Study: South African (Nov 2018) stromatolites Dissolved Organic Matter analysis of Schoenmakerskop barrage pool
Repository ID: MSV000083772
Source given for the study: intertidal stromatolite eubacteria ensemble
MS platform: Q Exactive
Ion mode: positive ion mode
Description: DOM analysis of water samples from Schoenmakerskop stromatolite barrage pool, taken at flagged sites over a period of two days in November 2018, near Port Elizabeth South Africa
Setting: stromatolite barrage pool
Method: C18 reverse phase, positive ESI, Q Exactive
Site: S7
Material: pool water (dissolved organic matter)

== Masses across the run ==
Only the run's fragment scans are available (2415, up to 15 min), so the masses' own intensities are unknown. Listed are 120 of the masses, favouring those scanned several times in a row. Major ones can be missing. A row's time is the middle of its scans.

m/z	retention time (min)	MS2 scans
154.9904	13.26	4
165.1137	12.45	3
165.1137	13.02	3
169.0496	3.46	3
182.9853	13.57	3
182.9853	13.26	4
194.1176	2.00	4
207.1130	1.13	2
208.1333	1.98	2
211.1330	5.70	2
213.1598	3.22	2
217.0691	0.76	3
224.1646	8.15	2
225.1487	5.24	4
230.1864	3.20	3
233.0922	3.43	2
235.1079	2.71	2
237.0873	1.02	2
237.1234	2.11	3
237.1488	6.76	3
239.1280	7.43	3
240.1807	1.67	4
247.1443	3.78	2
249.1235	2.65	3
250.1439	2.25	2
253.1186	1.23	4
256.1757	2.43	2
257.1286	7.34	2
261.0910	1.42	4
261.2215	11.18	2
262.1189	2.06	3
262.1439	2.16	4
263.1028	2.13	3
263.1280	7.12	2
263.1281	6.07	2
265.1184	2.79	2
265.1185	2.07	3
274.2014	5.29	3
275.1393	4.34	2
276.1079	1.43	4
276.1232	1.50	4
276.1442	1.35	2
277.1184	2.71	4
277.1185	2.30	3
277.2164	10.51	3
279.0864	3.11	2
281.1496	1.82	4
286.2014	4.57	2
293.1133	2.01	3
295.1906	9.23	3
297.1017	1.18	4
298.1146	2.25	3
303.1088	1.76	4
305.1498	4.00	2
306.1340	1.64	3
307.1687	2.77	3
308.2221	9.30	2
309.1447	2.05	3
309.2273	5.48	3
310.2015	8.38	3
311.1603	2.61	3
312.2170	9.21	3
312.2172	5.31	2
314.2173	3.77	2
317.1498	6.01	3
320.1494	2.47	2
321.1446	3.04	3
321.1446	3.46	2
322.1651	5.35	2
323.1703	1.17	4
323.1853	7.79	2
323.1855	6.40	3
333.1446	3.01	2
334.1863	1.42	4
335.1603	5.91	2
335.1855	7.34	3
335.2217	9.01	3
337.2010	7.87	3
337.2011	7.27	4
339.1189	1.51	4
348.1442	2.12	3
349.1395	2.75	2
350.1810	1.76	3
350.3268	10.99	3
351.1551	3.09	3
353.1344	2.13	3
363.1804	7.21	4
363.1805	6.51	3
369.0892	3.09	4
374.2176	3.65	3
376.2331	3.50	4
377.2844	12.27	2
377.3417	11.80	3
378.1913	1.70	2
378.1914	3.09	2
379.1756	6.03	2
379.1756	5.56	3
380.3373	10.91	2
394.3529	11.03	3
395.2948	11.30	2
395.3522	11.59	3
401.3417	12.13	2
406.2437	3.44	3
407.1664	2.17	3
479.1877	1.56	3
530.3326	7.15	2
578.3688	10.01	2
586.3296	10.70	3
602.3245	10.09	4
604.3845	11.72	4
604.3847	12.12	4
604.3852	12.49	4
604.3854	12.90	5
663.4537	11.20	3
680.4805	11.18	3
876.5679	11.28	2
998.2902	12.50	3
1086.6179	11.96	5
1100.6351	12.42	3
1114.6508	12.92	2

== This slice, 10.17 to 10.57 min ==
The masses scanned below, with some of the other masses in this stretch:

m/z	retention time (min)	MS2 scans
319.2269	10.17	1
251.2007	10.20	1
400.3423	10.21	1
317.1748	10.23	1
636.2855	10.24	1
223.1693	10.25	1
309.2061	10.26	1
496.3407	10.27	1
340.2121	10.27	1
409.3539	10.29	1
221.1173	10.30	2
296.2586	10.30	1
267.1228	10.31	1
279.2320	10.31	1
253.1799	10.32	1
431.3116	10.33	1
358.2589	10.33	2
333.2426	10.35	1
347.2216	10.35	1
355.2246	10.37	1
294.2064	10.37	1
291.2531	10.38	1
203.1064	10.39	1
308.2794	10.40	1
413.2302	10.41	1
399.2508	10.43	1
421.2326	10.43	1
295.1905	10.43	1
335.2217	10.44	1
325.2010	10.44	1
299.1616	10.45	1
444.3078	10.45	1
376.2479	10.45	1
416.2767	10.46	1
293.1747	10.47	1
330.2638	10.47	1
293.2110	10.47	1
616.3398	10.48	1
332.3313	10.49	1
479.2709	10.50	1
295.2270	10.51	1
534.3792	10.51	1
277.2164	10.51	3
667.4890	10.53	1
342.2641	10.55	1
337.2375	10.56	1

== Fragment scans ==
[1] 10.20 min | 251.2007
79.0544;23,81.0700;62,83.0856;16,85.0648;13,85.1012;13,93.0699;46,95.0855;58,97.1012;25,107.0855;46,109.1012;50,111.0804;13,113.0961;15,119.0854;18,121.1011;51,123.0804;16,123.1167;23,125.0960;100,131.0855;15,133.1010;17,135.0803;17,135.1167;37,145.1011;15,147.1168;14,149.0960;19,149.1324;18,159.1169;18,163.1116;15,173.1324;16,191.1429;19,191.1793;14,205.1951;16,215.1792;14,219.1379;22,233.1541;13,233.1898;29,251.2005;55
Peaks explained: 125.0960 C8H13O+, 109.1012 C8H13+, 107.0855 C8H11+, 95.0855 C7H11+, 93.0699 C7H9+, 81.0700 C6H9+. Ion formula C16H27O2+; adduct and structure open.

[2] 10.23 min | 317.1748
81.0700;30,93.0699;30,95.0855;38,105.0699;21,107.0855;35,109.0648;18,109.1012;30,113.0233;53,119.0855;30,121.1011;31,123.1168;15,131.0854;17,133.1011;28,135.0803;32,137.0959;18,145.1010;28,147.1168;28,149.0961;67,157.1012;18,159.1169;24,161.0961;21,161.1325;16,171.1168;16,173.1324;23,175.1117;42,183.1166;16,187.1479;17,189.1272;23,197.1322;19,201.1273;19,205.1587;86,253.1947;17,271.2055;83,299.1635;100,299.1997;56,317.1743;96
Fragment formulas: 299.1635 C19H23O3+, 205.1587 C14H21O+. Ion formula C19H25O4+; adduct and structure open.

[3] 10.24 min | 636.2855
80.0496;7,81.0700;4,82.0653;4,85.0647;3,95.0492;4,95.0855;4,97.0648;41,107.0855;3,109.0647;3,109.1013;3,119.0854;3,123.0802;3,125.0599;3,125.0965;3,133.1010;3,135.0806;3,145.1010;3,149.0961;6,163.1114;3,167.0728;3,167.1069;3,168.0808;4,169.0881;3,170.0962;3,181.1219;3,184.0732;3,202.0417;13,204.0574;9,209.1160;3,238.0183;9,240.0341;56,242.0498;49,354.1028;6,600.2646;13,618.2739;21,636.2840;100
Mass differences fit H2O to 618.2739, 2 H2O to 600.2646. By mass alone: 149.0961 C10H13O+, 97.0648 C6H9O+, 82.0653 C5H8N+, 81.0700 C6H9+, 80.0496 C5H6N+.

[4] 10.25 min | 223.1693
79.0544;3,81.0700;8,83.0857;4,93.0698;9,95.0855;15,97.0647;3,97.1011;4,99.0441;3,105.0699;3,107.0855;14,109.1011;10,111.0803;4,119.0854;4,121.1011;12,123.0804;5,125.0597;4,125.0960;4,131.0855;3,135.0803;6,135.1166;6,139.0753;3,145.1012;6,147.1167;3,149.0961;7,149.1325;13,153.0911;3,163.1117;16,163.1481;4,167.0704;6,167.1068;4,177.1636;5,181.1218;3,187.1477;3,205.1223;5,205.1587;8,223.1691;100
Assigned ions: 163.1117 C11H15O+, 95.0855 C7H11+. Ion formula C14H23O2+; adduct and structure open.

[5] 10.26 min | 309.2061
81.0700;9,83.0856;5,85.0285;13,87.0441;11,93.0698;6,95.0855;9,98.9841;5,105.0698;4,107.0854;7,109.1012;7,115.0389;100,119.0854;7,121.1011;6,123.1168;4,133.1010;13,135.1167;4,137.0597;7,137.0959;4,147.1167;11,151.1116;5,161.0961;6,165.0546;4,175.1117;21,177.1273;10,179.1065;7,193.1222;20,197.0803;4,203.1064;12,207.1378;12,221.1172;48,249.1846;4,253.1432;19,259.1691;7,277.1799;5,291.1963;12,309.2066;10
Ion formula C18H29O4+; adduct and structure open.

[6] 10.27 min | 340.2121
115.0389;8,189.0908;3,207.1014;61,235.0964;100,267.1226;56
Tentative composition C18H30NO5+.

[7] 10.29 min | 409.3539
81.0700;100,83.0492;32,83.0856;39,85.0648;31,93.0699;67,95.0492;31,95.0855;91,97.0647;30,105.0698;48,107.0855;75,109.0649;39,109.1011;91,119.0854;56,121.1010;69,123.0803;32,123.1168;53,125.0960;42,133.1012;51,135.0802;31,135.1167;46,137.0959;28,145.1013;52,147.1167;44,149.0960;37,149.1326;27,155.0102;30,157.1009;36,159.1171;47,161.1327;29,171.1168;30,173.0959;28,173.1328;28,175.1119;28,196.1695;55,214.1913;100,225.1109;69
Candidate ion formulas, none certain: C23H45N4O2+ 0.49. By mass alone: 109.1011 C8H13+, 107.0855 C8H11+, 95.0855 C7H11+, 93.0699 C7H9+, 81.0700 C6H9+.

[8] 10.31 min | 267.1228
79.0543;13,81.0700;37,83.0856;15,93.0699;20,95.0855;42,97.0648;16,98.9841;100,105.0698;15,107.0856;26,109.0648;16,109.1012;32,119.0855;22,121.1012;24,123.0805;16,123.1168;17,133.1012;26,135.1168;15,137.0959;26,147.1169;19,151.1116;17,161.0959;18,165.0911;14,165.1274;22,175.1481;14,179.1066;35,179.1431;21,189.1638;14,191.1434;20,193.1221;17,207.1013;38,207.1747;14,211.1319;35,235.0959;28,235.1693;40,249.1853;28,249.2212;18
Tentative composition C14H19O5+.

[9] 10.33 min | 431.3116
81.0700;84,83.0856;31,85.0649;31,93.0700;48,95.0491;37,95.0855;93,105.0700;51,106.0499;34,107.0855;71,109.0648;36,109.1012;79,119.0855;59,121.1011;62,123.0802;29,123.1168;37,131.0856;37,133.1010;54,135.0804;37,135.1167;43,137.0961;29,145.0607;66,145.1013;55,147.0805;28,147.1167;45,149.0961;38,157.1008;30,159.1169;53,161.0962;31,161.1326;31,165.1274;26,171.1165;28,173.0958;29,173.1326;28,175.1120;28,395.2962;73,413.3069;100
Ion C22H43N2O6+, likely [M+H]+ of C22H42N2O6; structure open. This scan alone may not settle the call.

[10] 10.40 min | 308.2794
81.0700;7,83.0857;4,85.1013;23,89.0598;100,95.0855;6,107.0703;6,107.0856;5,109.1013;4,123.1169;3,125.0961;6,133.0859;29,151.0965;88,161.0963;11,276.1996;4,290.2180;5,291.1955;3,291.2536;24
Tentatively 2-[2-(2-decoxyethoxy)ethoxy]ethanol, CCCCCCCCCCOCCOCCOCCO or a related isomer (C16H34O4, [M+NH4]+).

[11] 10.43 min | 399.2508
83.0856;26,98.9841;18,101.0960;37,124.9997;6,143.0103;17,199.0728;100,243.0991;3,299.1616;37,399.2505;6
Assigned product ions: 299.1616 C12H28O6P+, 199.0728 C6H16O5P+, 143.0103 C2H8O5P+, 101.0960 C6H13O+, 98.9841 H4O4P+, 83.0856 C6H11+. C18H39O7P, seen as [M+H]+. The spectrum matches Tri(butoxyethyl)phosphate, O(CCCC)CCOP(=O)(OCCOCCCC)OCCOCCCC (MSI level 2). Isomers are not excluded.

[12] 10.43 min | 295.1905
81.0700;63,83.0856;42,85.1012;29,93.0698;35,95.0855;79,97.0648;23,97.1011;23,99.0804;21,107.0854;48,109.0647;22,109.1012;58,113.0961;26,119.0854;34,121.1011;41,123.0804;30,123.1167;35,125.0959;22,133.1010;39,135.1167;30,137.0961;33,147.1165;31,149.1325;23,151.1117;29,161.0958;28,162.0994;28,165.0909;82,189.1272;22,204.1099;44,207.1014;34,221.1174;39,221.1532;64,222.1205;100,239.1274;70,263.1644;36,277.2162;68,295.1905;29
Fragment formulas: 239.1274 C13H19O4+, 165.0909 C10H13O2+, 95.0855 C7H11+. Ion C17H27O4+, likely [M+H]+ of C17H26O4; structure open.

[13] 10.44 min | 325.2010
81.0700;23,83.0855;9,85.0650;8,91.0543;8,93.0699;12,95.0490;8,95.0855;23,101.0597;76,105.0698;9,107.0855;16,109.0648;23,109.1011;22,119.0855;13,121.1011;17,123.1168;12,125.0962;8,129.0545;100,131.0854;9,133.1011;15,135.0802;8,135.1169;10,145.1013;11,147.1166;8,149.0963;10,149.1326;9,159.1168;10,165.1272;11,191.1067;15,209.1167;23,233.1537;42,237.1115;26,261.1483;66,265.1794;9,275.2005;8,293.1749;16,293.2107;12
Ion C18H29O5+, likely [M+H]+ of C18H28O5; structure open.

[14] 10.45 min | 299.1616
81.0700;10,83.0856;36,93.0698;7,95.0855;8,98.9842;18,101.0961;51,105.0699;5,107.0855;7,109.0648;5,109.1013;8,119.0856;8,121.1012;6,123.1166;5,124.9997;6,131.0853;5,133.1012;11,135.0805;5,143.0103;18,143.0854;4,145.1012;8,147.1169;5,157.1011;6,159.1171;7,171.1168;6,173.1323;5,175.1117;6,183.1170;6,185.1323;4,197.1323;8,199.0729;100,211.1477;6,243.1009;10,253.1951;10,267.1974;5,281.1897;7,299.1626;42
Likely Bis(2-butoxyethyl) hydrogen phosphate, CCCCOCCOP(=O)(O)OCCOCCCC or a close isomer (C12H27O6P, [M+H]+). Likely class: Organic phosphoric acids and derivatives.
Chance of each structure for C12H27O6P [M+H]+: Bis(2-butoxyethyl) hydrogen phosphate, CCCCOCCOP(=O)(O)OCCOCCCC 31%; not listed 69%

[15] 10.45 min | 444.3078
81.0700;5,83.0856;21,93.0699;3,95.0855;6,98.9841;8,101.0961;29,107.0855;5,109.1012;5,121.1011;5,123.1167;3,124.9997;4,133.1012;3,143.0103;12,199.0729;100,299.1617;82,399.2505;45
Ion C20H47NO7P+, likely [M+NH4]+ of C20H43O7P; structure open.
Chance of each structure for C20H43O7P [M+NH4]+: CCCCCCOCCOP(=O)(OCCOCCCC)OCCOCCCC (in silico) 10%; not listed 90%

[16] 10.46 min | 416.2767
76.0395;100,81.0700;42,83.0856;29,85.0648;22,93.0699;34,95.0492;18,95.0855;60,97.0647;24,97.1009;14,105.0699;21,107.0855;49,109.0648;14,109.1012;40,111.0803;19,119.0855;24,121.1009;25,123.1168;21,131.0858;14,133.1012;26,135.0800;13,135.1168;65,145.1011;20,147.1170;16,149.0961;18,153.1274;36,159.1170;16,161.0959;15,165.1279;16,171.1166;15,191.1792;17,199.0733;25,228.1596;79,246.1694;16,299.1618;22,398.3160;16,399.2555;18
Elutes with scan 11, and together they fit one molecule, C18H39O7P, as [M+H]+ there and [M+NH4]+ here. Without that clue: Candidate ion formulas, none certain: C18H43NO7P+ 0.34. By mass alone: 135.1168 C10H15+, 107.0855 C8H11+, 95.0855 C7H11+, 81.0700 C6H9+, 76.0395 C2H6NO2+.

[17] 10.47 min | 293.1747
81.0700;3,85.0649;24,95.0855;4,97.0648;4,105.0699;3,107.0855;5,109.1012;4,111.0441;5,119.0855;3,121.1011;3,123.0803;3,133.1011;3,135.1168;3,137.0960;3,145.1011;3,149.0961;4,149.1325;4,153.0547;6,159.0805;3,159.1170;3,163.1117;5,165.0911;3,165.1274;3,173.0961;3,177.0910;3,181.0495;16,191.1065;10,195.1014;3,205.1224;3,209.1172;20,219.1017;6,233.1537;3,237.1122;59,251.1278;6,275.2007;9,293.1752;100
Tentative composition C17H25O4+. This scan alone may not settle the call.

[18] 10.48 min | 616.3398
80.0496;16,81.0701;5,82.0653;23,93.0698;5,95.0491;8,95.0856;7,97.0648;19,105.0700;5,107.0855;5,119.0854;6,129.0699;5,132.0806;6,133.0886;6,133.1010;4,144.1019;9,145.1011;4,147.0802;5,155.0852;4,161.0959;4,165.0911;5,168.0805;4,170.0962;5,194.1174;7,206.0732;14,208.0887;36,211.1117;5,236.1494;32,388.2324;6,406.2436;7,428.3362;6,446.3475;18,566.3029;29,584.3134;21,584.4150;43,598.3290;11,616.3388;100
Mass differences fit H2O to 598.3290, CH4O to 584.3134. By mass alone: 144.1019 C7H14NO2+, 97.0648 C6H9O+, 95.0491 C6H7O+, 82.0653 C5H8N+, 80.0496 C5H6N+.

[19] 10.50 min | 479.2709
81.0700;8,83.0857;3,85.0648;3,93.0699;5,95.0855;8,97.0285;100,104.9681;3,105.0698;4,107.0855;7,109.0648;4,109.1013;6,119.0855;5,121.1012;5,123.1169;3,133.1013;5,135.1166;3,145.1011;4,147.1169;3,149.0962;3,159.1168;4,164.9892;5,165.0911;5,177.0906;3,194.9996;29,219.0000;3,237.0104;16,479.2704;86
Candidate ion formulas, none certain: C20H39N4O9+ 0.27. By mass alone: 109.1013 C8H13+, 107.0855 C8H11+, 97.0285 C5H5O2+, 95.0855 C7H11+, 81.0700 C6H9+.

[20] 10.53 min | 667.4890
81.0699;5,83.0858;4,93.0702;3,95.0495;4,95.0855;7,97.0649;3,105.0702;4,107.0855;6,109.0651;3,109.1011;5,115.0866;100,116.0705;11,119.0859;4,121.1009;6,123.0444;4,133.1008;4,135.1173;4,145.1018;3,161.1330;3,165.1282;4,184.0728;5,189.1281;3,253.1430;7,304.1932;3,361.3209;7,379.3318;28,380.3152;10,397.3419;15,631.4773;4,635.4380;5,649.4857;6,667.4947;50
Candidate ion formulas, none certain: C37H67N2O8+ 0.26. By mass alone: 116.0705 C5H10NO2+, 115.0866 C5H11N2O+, 109.1011 C8H13+, 107.0855 C8H11+, 95.0855 C7H11+.

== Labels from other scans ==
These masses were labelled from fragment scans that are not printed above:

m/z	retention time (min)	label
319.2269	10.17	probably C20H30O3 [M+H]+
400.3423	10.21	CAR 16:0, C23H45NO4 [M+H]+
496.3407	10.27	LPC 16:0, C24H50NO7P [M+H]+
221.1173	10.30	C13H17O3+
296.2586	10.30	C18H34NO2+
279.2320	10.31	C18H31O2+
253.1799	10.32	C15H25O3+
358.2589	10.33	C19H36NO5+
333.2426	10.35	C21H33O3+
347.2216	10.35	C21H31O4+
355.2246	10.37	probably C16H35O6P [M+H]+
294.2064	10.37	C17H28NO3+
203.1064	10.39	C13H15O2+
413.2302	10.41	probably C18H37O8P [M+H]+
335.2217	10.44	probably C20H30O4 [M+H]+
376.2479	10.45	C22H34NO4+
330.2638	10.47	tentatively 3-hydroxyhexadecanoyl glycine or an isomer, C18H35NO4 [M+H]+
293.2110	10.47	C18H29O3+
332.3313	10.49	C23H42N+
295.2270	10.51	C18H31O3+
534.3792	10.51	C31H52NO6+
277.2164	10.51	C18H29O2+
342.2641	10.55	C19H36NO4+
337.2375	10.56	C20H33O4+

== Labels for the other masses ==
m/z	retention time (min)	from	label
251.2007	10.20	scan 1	C16H27O2+
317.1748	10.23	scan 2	C19H25O4+
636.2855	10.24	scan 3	unknown
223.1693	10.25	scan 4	C14H23O2+
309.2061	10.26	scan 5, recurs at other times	C18H29O4+ (perhaps background, or a peak's tail)
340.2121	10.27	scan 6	tentatively C18H30NO5+
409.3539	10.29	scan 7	unknown
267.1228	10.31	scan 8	tentatively C14H19O5+
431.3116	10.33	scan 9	probably C22H42N2O6 [M+H]+
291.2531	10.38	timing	probably [M+H]+ of the molecule that gives 308.2794 (tentatively 2-[2-(2-decoxyethoxy)ethoxy]ethanol or an isomer), usually a lab contaminant
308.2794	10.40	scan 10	tentatively 2-[2-(2-decoxyethoxy)ethoxy]ethanol or an isomer, C16H34O4 [M+NH4]+, usually a lab contaminant
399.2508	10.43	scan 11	putatively Tri(butoxyethyl)phosphate, C18H39O7P [M+H]+, usually a lab contaminant
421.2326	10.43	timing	probably [M+Na]+ of the molecule that gives 399.2508 (putatively Tri(butoxyethyl)phosphate), usually a lab contaminant
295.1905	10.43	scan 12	probably C17H26O4 [M+H]+
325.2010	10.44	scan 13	probably C18H28O5 [M+H]+
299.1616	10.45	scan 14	likely Bis(2-butoxyethyl) hydrogen phosphate or an isomer, C12H27O6P [M+H]+, usually a lab contaminant
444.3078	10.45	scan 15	probably C20H43O7P [M+NH4]+
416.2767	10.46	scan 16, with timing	probably [M+NH4]+ of the molecule that gives 399.2508 (putatively Tri(butoxyethyl)phosphate), usually a lab contaminant
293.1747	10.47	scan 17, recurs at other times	tentatively C17H25O4+ (perhaps background, or a peak's tail)
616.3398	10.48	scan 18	unknown
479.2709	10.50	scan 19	unknown
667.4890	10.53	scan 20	unknown

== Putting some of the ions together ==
- At 10.40 min, 2 masses probably come from one molecule, tentatively 2-[2-(2-decoxyethoxy)ethoxy]ethanol or an isomer (C16H34O4), usually a lab contaminant: 308.2794 [M+NH4]+ and 291.2531 [M+H]+.
- At 10.43 min, 3 masses probably come from one molecule, putatively Tri(butoxyethyl)phosphate (C18H39O7P), usually a lab contaminant: 399.2508 [M+H]+, 421.2326 [M+Na]+ and 416.2767 [M+NH4]+.